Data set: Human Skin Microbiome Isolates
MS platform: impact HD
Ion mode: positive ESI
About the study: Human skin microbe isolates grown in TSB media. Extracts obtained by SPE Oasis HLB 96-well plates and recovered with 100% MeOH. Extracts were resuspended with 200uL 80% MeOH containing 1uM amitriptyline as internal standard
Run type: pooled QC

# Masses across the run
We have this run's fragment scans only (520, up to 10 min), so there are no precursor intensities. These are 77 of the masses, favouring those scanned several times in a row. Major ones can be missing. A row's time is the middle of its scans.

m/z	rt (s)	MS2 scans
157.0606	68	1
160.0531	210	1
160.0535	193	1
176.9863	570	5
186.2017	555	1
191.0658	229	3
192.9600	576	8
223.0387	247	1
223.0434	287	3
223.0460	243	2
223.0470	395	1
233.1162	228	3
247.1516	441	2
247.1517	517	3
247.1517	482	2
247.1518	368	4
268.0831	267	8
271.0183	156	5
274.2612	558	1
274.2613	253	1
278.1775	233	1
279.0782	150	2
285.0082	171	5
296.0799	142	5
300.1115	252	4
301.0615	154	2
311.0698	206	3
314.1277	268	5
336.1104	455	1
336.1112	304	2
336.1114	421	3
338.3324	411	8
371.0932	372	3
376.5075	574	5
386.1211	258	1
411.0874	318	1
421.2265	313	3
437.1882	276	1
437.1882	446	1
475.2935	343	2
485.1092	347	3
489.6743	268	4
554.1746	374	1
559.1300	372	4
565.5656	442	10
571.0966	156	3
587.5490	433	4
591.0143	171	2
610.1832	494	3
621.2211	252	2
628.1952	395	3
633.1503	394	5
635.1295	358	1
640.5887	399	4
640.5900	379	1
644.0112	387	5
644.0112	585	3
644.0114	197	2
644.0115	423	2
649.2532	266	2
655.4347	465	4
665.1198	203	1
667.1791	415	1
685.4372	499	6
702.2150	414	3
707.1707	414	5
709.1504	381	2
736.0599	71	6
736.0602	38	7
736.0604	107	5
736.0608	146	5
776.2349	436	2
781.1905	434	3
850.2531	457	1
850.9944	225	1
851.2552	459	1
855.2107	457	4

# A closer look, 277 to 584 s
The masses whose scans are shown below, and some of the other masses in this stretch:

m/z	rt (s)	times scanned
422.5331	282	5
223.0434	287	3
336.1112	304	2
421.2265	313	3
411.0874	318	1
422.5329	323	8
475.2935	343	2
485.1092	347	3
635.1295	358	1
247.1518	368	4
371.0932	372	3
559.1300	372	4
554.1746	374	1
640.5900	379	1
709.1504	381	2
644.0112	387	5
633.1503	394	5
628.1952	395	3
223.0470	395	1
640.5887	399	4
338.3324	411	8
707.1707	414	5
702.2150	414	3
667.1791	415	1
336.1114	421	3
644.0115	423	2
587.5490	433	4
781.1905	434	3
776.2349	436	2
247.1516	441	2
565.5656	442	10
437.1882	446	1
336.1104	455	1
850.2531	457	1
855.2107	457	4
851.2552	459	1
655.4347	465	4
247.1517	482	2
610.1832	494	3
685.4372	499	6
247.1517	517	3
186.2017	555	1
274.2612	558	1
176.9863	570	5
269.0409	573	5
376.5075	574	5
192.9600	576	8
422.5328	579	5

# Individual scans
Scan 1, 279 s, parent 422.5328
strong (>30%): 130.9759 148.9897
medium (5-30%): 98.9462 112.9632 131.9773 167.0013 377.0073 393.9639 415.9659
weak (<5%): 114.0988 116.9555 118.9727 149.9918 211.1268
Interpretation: Likely inorganic or metal-containing ion.

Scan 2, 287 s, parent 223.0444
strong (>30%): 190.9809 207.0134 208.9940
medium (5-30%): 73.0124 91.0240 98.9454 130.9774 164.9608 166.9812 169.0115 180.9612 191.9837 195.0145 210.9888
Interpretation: Mass differences fit 3 H2O to 169.0115, C4H8 to 166.9812. No formula scored well. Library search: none.

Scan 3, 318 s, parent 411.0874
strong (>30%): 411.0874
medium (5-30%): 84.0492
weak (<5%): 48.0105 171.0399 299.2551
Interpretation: Likely inorganic or metal-containing ion. A better scan would help confirm this.

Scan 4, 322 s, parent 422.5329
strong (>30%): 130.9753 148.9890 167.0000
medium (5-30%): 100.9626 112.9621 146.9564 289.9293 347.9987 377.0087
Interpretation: Likely inorganic or metal-containing ion.

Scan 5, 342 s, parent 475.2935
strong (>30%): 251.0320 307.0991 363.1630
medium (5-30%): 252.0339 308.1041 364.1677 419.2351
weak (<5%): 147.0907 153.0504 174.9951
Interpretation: Best ion formula, uncertain: C26H35N8O+. This ion alone may not settle the call. Much of the strong signal is not assigned to this ion.

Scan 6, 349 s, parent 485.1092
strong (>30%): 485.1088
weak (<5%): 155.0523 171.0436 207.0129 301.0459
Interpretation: Likely siloxane background ion. A better scan would help confirm this.

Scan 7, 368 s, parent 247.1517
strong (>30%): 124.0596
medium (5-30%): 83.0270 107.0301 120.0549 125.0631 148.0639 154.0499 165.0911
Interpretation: No formula scored well. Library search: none.

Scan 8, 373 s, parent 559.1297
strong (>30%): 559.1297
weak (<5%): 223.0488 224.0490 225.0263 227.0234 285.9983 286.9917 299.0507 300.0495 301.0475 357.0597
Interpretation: Best ion formula, uncertain: C26H25ClN6NaO3S+. A better scan would help confirm this.
Structure candidates for C26H25ClN6O3S [M+Na]+, most likely first:
- 0.08 N#CCCN(C1CCCC1)S(=O)(=O)c1ccc(Nc2ncc3c(n2)-c2ccc(Cl)cc2NC(=O)C3)cc1
- 0.03 [C-]#[N+]CCN(C1CCCC1)S(=O)(=O)c1ccc(Nc2ncc3c(n2)-c2ccc(Cl)cc2NC(=O)C3)cc1
- 0.89 other
Peaks:
- 285.9983 C11H6ClN3NaO3+
- 559.1297 C26H25ClN6NaO3S+ precursor

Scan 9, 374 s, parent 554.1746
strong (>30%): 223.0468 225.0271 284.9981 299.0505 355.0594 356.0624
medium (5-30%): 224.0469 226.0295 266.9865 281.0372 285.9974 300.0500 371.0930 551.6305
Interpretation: Best ion formula, uncertain: C26H29ClN7O3S+. This ion alone may not settle the call.
Peaks:
- 224.0469 C11H11ClNO2+
- 299.0505 C14H16ClO3S+
- 355.0594 C17H12ClN4O3+

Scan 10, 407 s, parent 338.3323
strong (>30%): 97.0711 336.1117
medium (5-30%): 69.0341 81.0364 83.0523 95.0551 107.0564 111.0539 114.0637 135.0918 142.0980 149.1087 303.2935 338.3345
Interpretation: Mass differences fit H2O + NH3 to 303.2935. No formula scored well. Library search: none.

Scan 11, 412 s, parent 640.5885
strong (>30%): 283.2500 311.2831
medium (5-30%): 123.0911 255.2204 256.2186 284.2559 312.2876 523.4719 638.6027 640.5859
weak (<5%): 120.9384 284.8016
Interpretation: Best ion formula, uncertain: C39H78NO5+.
Peaks:
- 256.2186 C19H28+•
- 523.4719 C33H63O4+
- 640.5859 C39H78NO5+ precursor

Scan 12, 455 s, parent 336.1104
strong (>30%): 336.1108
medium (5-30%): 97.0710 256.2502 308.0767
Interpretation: Best ion formula, uncertain: C17H14N5O3+. A better scan would help confirm this.

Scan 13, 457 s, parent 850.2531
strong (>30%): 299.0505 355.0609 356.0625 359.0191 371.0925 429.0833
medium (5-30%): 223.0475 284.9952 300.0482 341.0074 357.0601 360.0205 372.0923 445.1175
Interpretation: Best ion formula, uncertain: C42H44NO18+. This ion alone may not settle the call.
Peaks:
- 223.0475 C10H9NO5+•
- 300.0482 C12H12O9+•
- 357.0601 C18H13O8+
- 371.0925 C23H15O5+
- 372.0923 C15H18NO10+
- 429.0833 C24H15NO7+•
- 445.1175 C15H25O15+

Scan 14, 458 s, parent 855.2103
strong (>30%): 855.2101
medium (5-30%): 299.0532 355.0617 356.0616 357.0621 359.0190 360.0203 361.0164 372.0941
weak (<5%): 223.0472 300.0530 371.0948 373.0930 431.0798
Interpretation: Best ion formula, uncertain: C42H40NaO18+. A better scan would help confirm this.
Peaks:
- 299.0532 C14H12NaO6+
- 361.0164 C14H10NaO10+
- 371.0948 C14H20NaO10+
- 373.0930 C19H17O8+
- 431.0798 C15H20NaO13+
- 855.2101 C42H40NaO18+ precursor

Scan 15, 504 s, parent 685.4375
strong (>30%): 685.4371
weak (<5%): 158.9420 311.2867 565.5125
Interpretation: The ion is C42H63NaO4P+. This ion alone may not settle the call.

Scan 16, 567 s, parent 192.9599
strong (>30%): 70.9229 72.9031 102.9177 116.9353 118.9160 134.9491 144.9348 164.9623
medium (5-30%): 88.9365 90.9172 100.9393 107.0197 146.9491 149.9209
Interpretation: Likely inorganic or metal-containing ion.

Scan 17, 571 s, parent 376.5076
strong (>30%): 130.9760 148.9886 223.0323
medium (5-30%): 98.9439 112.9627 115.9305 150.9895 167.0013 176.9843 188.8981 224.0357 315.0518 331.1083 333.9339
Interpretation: Likely inorganic or metal-containing ion. A better scan would help confirm this.

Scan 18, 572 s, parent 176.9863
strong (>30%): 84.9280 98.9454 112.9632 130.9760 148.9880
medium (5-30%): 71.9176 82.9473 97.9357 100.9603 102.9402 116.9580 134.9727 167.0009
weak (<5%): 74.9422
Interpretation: Likely inorganic or metal-containing ion.

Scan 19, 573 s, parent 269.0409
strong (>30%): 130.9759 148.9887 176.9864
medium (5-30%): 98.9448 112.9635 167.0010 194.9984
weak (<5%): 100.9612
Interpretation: Likely inorganic or metal-containing ion.

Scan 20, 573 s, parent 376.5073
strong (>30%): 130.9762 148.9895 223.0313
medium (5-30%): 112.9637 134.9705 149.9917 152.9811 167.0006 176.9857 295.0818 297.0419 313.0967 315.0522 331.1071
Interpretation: Likely inorganic or metal-containing ion. A better scan would help confirm this.

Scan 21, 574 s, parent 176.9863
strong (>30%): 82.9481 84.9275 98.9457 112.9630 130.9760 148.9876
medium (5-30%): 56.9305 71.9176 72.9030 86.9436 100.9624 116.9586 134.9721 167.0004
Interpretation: Likely inorganic or metal-containing ion.

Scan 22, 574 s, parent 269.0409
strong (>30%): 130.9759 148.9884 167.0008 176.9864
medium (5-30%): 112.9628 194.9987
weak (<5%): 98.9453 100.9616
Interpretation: Likely inorganic or metal-containing ion.

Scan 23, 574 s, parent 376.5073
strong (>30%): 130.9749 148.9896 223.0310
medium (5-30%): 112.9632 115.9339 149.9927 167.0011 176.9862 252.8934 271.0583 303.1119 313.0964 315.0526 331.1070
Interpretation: Likely inorganic or metal-containing ion. A better scan would help confirm this.

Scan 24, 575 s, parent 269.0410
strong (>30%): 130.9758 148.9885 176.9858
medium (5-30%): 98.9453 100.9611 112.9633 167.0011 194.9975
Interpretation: Likely inorganic or metal-containing ion.

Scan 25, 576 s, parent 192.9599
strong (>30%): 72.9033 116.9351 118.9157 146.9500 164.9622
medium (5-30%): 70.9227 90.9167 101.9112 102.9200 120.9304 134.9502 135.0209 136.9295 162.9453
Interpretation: Likely inorganic or metal-containing ion.

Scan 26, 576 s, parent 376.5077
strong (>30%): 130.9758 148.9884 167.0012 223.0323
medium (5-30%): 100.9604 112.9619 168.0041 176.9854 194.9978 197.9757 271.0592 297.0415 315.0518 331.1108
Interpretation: Likely inorganic or metal-containing ion. A better scan would help confirm this.

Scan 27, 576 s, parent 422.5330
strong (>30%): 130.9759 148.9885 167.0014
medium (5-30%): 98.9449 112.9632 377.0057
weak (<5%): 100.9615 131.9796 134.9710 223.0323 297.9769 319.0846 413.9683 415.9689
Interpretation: Likely inorganic or metal-containing ion.

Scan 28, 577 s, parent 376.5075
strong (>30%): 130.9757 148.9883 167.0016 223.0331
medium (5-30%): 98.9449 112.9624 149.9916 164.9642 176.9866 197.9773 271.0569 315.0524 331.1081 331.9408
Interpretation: Likely inorganic or metal-containing ion. A better scan would help confirm this.

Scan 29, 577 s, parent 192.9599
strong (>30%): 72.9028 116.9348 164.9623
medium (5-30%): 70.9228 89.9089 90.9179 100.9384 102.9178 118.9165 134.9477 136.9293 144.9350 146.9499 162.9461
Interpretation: Likely inorganic or metal-containing ion.

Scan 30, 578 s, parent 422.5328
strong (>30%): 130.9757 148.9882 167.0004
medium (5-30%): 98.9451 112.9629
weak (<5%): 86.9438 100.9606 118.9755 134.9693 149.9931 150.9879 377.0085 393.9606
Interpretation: Likely inorganic or metal-containing ion.

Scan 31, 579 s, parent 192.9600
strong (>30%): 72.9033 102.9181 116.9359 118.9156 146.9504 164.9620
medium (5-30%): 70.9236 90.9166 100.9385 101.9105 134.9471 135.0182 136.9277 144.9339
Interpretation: Likely inorganic or metal-containing ion.

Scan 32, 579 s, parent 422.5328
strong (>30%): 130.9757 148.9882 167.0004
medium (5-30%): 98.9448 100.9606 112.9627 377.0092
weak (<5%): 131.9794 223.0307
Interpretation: Likely inorganic or metal-containing ion.

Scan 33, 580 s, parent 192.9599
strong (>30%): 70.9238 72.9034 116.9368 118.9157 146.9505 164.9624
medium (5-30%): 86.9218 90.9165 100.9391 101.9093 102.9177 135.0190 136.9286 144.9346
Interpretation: Likely inorganic or metal-containing ion.

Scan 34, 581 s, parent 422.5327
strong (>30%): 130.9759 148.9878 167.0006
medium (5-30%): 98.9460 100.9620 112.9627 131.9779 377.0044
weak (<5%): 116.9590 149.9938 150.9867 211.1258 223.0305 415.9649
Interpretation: Likely inorganic or metal-containing ion.

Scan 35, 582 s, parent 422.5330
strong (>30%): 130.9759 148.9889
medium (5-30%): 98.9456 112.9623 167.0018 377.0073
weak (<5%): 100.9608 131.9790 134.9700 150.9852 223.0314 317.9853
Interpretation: Likely inorganic or metal-containing ion.

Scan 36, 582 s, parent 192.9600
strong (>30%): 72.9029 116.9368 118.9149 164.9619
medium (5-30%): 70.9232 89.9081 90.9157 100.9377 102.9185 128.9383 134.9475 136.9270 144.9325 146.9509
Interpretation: Likely inorganic or metal-containing ion.

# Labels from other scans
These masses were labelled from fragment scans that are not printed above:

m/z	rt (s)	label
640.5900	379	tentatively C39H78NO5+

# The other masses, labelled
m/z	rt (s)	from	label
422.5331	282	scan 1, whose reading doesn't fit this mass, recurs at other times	not assigned (perhaps background, or a peak's tail)
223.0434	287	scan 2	not assigned
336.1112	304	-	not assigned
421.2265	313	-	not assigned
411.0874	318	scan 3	probably an inorganic or metal-containing ion
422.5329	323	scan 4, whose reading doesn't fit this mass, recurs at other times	not assigned (perhaps background, or a peak's tail)
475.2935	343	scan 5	tentatively C26H35N8O+ (the spectrum may be mixed)
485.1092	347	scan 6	probably a siloxane background ion
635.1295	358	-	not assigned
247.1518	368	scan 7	not assigned
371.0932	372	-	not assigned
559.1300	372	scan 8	tentatively C26H25ClN6NaO3S+
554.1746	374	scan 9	tentatively C26H29ClN7O3S+
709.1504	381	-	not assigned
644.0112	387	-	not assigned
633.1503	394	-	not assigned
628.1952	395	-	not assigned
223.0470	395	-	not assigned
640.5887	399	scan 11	tentatively C39H78NO5+
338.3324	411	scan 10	not assigned
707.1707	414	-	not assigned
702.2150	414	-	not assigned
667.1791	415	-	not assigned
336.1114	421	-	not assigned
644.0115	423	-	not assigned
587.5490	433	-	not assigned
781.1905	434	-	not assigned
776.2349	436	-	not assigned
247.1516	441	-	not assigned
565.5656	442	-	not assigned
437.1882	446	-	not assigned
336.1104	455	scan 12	tentatively C17H14N5O3+
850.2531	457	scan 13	tentatively C42H44NO18+
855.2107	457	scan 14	tentatively C42H40NaO18+
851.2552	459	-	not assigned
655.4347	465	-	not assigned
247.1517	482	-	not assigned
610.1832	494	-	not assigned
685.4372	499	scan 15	probably C42H63NaO4P+
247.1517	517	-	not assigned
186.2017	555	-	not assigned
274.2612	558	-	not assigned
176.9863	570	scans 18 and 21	probably an inorganic or metal-containing ion
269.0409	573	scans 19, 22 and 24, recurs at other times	probably an inorganic or metal-containing ion (perhaps background, or a peak's tail)
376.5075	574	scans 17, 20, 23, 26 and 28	probably an inorganic or metal-containing ion
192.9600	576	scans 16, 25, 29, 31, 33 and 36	probably an inorganic or metal-containing ion
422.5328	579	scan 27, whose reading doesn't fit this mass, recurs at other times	not assigned (perhaps background, or a peak's tail)